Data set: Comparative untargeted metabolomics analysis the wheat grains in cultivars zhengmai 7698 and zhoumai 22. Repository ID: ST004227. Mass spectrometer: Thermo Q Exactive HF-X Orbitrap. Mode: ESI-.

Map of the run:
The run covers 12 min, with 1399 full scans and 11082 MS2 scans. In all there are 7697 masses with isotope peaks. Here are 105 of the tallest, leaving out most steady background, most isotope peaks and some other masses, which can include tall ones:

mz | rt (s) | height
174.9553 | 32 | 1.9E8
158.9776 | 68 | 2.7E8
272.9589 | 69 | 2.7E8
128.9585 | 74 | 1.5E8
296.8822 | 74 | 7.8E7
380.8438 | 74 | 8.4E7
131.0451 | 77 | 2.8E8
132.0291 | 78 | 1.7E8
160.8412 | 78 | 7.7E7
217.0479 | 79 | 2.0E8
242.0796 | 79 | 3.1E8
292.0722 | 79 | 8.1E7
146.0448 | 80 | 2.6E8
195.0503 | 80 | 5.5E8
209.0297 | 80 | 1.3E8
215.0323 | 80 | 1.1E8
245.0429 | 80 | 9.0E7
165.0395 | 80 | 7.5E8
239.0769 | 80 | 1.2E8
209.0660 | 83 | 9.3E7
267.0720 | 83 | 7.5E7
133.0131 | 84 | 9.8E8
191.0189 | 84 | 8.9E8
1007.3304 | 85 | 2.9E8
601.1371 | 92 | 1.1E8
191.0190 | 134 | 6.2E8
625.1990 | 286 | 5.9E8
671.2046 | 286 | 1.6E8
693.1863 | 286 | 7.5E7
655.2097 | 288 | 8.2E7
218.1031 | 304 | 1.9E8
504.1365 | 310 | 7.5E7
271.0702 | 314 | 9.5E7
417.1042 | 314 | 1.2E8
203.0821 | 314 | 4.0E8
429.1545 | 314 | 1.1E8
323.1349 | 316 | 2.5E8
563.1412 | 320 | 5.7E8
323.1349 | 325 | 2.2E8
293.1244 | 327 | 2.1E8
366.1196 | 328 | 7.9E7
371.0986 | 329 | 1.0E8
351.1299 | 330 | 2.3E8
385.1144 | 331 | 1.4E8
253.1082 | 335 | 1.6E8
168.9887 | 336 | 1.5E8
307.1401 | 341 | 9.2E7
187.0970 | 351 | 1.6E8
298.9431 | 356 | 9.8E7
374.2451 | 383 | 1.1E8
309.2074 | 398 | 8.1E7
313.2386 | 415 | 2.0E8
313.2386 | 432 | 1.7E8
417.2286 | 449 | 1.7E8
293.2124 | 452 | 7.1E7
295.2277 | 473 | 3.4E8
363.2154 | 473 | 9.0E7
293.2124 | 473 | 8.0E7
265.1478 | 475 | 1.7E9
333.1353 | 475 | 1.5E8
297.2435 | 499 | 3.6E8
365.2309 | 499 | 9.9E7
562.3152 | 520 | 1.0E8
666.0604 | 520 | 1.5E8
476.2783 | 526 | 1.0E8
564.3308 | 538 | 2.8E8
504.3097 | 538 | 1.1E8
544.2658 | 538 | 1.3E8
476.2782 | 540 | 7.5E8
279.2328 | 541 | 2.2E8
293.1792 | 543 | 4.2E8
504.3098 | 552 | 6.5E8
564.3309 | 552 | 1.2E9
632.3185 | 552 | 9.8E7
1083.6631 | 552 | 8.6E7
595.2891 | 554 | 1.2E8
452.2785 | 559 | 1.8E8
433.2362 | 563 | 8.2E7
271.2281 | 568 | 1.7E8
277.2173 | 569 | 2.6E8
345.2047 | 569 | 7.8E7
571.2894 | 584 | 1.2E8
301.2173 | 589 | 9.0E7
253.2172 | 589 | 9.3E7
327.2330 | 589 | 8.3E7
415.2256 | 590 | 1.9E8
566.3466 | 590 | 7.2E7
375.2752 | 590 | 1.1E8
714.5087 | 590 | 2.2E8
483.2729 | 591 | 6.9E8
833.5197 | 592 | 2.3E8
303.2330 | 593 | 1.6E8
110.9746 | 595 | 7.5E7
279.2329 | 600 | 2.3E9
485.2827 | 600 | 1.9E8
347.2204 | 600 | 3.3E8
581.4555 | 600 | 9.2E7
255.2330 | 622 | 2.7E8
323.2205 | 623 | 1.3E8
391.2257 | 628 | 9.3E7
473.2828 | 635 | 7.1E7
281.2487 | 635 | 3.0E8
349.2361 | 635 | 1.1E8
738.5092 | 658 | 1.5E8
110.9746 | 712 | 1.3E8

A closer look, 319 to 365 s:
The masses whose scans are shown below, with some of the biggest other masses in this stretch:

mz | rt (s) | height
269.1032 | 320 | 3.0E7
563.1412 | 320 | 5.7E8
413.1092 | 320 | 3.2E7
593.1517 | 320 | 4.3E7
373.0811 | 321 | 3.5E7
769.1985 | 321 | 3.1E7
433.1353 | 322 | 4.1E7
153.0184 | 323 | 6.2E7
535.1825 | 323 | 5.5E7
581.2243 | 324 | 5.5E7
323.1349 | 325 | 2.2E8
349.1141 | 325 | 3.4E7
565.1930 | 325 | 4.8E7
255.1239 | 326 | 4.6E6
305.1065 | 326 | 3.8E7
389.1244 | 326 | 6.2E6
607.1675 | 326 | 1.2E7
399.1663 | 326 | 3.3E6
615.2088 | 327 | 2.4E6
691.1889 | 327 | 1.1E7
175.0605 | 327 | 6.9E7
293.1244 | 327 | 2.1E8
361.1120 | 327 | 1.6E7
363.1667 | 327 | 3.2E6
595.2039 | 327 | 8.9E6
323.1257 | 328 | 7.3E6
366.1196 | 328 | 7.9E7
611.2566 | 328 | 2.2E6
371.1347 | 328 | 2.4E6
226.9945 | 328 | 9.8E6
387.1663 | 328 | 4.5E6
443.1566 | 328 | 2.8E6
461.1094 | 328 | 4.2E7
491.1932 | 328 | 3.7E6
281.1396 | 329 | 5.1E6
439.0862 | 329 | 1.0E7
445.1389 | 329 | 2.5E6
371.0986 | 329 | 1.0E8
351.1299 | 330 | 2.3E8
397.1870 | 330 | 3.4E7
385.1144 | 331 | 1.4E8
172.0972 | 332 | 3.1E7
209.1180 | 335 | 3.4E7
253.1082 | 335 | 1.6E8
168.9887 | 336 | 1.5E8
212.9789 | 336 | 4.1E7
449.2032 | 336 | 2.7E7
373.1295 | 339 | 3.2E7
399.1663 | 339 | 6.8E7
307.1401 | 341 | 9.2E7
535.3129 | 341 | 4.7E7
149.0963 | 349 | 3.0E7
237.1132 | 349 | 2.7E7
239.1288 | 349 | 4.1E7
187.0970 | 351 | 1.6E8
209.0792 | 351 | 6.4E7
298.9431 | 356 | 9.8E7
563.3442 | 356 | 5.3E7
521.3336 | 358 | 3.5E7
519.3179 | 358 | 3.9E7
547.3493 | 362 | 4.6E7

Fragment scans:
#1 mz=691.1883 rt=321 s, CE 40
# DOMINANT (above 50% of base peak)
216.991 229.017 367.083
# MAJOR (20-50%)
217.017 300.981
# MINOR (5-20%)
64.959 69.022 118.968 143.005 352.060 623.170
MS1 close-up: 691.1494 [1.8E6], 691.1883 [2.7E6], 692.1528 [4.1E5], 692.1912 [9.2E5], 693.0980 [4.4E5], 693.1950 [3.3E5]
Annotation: Ion formula probably C30H34F3O15-. This ion alone may not settle the call.

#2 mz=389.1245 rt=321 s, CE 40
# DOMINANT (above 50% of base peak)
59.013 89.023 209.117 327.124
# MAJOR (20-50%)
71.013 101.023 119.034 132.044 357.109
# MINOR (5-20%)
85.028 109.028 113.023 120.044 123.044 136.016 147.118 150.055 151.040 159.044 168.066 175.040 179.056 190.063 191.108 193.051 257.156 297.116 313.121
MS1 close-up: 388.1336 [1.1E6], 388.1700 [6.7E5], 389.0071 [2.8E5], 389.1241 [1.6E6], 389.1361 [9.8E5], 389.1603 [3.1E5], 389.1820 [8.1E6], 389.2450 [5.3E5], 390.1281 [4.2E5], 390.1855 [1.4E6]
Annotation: Composition C20H21O8-; not identified further. This scan alone may not settle the call. The spectrum may be mixed.
Fragment ions:
59.013: C2H3O2-
71.013: C3H3O2-
85.028: C4H5O2-
89.023: C3H5O3-
101.023: C4H5O3-
109.028: C6H5O2-
113.023: C5H5O3-
119.034: C4H7O4-
123.044: C7H7O2-
136.016: C7H4O3-•
147.118: C11H15-
151.040: C8H7O3-
159.044: C10H7O2-
175.040: C10H7O3-
179.056: C6H11O6-
209.117: C12H17O3-

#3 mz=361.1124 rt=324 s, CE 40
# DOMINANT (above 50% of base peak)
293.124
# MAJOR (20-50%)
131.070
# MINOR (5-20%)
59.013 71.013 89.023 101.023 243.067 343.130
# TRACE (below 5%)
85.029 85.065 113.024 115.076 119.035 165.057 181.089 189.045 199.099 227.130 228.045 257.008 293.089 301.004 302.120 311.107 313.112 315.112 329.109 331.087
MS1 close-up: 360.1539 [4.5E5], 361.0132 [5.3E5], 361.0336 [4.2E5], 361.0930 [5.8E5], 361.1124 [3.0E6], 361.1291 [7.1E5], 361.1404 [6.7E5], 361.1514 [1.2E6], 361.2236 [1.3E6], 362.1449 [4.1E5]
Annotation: Composition C13H22NaO10-; not identified further. This ion alone may not settle the call. The spectrum may be mixed.

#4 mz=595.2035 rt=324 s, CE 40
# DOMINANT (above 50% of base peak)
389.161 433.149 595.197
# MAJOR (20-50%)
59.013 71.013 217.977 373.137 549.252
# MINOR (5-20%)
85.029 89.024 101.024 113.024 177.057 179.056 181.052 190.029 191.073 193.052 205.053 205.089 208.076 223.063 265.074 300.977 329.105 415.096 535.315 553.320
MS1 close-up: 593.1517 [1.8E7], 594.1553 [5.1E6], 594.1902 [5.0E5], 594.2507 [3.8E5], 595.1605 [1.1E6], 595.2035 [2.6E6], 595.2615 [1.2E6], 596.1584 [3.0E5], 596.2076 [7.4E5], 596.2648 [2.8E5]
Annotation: Composition C28H35O14-; not identified further. This scan alone may not settle the call.

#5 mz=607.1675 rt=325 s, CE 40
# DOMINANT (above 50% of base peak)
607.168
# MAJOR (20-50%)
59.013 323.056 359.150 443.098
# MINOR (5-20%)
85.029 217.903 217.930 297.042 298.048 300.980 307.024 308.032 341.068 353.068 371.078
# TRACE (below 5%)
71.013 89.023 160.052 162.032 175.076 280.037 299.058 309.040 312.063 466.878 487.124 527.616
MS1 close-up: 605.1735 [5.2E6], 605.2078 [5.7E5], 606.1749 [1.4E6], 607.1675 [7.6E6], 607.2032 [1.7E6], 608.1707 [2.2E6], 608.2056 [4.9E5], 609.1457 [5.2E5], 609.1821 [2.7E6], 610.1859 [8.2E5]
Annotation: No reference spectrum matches. No formula scored well.

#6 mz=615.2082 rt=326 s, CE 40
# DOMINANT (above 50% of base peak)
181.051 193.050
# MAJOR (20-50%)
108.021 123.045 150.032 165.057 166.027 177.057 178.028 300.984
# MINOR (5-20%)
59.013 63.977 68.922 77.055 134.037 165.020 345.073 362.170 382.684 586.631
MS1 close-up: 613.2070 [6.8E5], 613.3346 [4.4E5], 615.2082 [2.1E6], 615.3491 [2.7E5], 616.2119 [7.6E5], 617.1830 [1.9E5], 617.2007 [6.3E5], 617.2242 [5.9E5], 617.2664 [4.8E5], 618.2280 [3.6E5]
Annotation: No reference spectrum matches. No formula scored well.

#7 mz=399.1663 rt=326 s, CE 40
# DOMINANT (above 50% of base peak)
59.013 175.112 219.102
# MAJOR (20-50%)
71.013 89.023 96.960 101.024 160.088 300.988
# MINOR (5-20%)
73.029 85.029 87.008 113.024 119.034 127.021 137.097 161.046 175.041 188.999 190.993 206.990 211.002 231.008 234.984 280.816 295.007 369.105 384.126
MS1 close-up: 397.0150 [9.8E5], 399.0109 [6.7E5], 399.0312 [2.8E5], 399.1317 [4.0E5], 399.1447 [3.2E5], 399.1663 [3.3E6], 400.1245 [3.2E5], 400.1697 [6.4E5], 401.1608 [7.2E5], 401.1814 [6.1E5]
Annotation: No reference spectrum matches. No formula scored well. Losses from the precursor: C6H12O6 to 219.102.

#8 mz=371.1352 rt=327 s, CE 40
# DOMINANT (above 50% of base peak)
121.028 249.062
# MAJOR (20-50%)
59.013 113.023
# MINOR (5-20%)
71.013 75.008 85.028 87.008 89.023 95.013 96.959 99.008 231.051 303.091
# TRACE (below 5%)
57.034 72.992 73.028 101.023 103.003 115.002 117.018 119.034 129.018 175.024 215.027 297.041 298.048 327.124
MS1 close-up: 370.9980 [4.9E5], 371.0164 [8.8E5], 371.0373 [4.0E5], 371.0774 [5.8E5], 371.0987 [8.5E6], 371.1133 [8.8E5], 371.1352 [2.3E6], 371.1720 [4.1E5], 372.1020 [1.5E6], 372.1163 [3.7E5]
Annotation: C17H23O9-; most likely C17H24O9 as [M-H]-. No structure assigned. This scan alone may not settle the call. The spectrum may be mixed.
Fragment ions:
59.013: C2H3O2-
71.013: C3H3O2-
75.008: C2H3O3-
85.028: C4H5O2-
87.008: C3H3O3-
89.023: C3H5O3-
95.013: C5H3O2-
99.008: C4H3O3-
113.023: C5H5O3-
121.028: C7H5O2-
231.051: C9H11O7-

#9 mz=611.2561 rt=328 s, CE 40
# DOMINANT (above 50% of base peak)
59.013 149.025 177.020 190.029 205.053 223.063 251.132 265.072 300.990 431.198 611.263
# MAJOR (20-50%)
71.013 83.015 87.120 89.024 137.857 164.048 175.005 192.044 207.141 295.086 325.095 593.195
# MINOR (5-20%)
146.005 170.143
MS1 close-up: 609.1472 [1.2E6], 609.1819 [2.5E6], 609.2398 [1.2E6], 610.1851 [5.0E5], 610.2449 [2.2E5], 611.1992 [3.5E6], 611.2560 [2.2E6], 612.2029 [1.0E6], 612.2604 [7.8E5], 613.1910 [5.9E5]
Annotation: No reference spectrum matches. No formula scored well. The spectrum may be mixed.

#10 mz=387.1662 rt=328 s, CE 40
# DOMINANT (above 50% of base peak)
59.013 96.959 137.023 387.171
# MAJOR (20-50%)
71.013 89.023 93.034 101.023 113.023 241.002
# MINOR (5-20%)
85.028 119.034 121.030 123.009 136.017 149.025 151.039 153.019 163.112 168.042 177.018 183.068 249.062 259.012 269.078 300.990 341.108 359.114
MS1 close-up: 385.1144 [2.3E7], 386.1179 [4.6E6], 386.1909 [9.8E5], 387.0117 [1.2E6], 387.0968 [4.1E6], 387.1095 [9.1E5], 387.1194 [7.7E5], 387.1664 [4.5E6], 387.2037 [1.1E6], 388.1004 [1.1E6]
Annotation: C18H27O9-; most likely C18H28O9 as [M-H]-. No structure assigned.
Fragment ions:
59.013: C2H3O2-
71.013: C3H3O2-
85.028: C4H5O2-
89.023: C3H5O3-
93.034: C6H5O-
101.023: C4H5O3-
113.023: C5H5O3-
119.034: C4H7O4-
121.030: C7H5O2-
137.023: C7H5O3-
151.039: C8H7O3-
153.019: C7H5O4-
163.112: C11H15O-
168.042: C8H8O4-•
177.018: C9H5O4-

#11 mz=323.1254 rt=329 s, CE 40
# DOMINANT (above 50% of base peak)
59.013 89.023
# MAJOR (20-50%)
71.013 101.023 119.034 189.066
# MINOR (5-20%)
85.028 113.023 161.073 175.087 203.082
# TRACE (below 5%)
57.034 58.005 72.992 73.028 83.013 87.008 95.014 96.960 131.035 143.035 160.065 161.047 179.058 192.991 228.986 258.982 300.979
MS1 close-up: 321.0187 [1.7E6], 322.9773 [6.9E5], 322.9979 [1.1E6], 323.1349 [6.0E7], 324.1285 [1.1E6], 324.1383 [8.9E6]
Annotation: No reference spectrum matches. No formula scored well. The spectrum may be mixed.

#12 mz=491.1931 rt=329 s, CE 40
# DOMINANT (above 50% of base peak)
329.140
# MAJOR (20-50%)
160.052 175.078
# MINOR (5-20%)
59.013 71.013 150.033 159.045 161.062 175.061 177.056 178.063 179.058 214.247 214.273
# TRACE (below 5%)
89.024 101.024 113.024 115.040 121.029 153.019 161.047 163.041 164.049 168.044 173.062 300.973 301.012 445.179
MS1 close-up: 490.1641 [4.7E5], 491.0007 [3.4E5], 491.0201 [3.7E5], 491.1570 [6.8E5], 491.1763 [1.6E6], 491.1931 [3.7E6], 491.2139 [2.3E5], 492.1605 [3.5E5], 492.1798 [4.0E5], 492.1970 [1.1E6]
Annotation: Ion formula probably C25H31O10-.

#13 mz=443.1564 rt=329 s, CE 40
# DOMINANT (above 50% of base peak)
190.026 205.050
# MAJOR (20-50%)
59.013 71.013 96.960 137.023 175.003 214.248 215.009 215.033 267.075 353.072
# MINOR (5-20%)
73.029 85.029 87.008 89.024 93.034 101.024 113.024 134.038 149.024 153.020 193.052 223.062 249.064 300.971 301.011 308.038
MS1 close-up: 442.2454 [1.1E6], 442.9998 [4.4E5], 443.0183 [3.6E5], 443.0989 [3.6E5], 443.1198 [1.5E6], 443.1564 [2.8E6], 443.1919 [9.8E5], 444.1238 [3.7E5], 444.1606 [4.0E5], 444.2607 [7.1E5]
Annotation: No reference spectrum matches. No formula scored well. The spectrum may be mixed.

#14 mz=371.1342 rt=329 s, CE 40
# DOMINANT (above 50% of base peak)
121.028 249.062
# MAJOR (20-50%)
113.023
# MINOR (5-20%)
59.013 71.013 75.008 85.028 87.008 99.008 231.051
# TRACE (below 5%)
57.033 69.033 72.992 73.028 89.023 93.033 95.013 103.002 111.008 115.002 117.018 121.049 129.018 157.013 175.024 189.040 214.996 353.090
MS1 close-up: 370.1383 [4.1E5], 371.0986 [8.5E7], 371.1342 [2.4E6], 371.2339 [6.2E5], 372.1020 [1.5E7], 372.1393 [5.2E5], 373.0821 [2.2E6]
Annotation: Composition C17H23O9-; not identified further. This scan alone may not settle the call. The spectrum may be mixed.
Fragment ions:
59.013: C2H3O2-
71.013: C3H3O2-
75.008: C2H3O3-
85.028: C4H5O2-
87.008: C3H3O3-
95.013: C5H3O2-
99.008: C4H3O3-
113.023: C5H5O3-
121.028: C7H5O2-

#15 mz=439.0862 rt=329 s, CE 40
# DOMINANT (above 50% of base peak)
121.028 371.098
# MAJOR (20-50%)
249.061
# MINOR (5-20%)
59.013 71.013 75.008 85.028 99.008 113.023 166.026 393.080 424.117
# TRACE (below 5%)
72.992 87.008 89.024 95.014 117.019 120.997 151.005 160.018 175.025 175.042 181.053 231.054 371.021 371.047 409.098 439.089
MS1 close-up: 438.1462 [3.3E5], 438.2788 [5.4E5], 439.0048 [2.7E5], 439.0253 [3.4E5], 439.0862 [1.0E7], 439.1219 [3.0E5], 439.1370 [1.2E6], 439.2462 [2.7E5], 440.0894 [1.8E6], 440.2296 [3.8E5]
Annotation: Composition C17H20NaO12-; not identified further. This ion alone may not settle the call.

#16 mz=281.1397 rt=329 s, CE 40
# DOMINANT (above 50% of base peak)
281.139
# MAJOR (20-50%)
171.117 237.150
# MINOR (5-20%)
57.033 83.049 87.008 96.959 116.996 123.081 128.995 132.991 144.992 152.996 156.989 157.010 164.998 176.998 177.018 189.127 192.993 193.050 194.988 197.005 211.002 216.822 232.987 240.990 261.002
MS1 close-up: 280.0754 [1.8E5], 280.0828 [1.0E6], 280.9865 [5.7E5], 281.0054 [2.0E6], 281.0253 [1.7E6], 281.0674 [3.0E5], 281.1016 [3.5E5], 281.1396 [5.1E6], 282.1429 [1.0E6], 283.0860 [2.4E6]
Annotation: Ion formula probably C15H21O5-.

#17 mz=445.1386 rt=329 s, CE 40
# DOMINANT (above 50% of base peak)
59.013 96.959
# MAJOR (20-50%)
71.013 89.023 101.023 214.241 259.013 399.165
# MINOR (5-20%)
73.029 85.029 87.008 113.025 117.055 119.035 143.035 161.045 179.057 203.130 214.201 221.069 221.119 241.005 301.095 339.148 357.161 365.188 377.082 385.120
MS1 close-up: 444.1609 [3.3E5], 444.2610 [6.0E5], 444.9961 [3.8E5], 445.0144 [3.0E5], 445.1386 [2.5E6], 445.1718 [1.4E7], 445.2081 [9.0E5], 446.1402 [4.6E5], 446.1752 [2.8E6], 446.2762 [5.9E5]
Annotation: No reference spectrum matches. No formula scored well. The spectrum may be mixed.

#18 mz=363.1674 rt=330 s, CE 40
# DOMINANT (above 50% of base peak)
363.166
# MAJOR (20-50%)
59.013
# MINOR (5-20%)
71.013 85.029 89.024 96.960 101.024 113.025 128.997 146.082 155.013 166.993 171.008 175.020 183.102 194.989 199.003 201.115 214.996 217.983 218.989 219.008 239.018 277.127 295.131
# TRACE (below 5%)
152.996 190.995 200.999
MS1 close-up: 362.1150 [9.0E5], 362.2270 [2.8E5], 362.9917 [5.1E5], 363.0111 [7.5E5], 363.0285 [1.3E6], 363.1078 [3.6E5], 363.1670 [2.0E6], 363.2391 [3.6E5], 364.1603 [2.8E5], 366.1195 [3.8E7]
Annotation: Ion formula probably C17H23N4O5-. The spectrum may be mixed.

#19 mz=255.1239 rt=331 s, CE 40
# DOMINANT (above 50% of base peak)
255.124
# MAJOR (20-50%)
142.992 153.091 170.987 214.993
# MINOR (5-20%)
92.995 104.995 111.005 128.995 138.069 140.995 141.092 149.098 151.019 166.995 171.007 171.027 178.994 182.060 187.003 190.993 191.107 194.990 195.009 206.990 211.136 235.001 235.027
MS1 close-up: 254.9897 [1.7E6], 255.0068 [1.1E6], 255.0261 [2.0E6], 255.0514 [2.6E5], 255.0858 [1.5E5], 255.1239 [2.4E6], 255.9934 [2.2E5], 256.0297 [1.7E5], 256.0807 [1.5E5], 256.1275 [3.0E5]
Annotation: Composition C13H19O5-; not identified further. This ion alone may not settle the call. Much of the strong signal is not assigned to this ion. The spectrum may be mixed.

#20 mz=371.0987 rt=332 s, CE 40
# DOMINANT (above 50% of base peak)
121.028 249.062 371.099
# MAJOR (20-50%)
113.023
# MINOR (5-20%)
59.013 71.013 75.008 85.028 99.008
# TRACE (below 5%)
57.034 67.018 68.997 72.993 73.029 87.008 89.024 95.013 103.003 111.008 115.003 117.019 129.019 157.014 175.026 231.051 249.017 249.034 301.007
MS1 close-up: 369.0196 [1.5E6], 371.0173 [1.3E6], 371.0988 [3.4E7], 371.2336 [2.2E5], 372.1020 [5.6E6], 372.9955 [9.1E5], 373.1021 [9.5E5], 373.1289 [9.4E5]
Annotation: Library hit: 6-(3-benzoyloxy-2-hydroxypropoxy)-3,4,5-trihydroxyoxane-2-carboxylic acid; C16H20O10; [M-H]-; O=C(OCC(O)COC1OC(C(=O)O)C(O)C(O)C1O)c1ccccc1. Regioisomers cannot be ruled out by MS2.
Fragment ions:
57.034: C3H5O-
59.013: C2H3O2-
67.018: C4H3O-
68.997: C3HO2-
71.013: C3H3O2-
72.993: C2HO3-
73.029: C3H5O2-
75.008: C2H3O3-
85.028: C4H5O2-
87.008: C3H3O3-
89.024: C3H5O3-
95.013: C5H3O2-
99.008: C4H3O3-
103.003: C3H3O4-
111.008: C5H3O3-
113.023: C5H5O3-
115.003: C4H3O4-
117.019: C4H5O4-
121.028: C7H5O2-
129.019: C5H5O4-
157.014: C6H5O5-
371.099: C16H19O10- (precursor)

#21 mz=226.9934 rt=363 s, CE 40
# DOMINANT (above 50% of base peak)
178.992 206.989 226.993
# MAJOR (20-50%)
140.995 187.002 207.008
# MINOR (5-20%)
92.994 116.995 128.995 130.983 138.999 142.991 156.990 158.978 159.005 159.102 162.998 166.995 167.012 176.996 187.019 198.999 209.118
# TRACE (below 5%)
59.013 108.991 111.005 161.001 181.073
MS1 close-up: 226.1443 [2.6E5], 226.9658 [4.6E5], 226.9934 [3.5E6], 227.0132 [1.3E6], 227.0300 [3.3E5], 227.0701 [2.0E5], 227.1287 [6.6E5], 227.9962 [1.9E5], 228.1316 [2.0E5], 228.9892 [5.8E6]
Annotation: Ion formula probably C5H2F7O2-.

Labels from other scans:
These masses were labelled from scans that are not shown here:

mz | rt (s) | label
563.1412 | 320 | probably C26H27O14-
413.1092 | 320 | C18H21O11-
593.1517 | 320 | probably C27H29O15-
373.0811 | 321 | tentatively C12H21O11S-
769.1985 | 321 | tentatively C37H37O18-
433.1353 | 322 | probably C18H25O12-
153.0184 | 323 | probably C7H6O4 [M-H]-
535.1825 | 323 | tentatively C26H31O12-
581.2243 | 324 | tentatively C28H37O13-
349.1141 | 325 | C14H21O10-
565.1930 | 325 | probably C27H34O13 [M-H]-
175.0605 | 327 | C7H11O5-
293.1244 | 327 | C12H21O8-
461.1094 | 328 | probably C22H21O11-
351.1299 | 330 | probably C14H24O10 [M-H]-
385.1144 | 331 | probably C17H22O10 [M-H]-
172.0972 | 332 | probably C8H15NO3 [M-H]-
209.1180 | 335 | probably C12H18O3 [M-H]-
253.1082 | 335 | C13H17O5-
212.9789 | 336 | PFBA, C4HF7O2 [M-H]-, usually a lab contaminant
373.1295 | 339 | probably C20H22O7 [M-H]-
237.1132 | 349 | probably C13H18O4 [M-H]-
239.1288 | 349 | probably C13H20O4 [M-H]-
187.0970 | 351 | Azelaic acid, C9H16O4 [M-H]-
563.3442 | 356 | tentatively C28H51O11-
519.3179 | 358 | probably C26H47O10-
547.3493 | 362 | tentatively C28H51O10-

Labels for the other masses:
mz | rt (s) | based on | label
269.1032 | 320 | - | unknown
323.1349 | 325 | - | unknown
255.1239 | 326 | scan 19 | probably C13H19O5- (the spectrum may be mixed)
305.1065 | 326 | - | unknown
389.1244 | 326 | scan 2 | probably C20H21O8- (the spectrum may be mixed)
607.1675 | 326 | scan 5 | unknown
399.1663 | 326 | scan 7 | unknown
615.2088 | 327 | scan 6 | unknown
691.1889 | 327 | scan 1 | tentatively C30H34F3O15-
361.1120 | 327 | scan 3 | probably C13H22NaO10- (the spectrum may be mixed)
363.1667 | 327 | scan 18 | tentatively C17H23N4O5- (the spectrum may be mixed)
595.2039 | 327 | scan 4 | probably C28H35O14-
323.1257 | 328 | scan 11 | unknown
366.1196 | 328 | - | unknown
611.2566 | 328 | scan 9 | unknown
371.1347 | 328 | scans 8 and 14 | probably C17H24O9 [M-H]- (the spectrum may be mixed)
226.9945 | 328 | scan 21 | tentatively C5H2F7O2-
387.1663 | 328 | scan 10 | probably C18H28O9 [M-H]-
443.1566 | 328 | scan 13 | unknown
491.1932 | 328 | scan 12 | tentatively C25H31O10-
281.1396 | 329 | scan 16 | tentatively C15H21O5-
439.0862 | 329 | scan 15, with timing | probably [M-H+HCOONa]- of the molecule that gives 371.0986 (C16H20O10)
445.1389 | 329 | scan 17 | unknown
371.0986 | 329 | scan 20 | putatively 6-(3-benzoyloxy-2-hydroxypropoxy)-3,4,5-trihydroxyoxane-2-carboxylic acid or an isomer, C16H20O10 [M-H]-
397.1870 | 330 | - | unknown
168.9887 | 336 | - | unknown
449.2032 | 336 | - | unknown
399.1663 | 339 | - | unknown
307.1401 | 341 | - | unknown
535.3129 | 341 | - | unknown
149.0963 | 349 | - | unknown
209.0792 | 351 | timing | probably [M+Na-2H]- of the molecule that gives 187.0970 (Azelaic acid)
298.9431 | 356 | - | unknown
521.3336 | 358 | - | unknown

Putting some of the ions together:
- At 329 s, 2 masses probably come from one molecule, putatively 6-(3-benzoyloxy-2-hydroxypropoxy)-3,4,5-trihydroxyoxane-2-carboxylic acid or an isomer (C16H20O10): 371.0986 [M-H]- and 439.0862 [M-H+HCOONa]-.
- At 351 s, 2 masses probably come from one molecule, Azelaic acid (C9H16O4): 187.0970 [M-H]- and 209.0792 [M+Na-2H]-.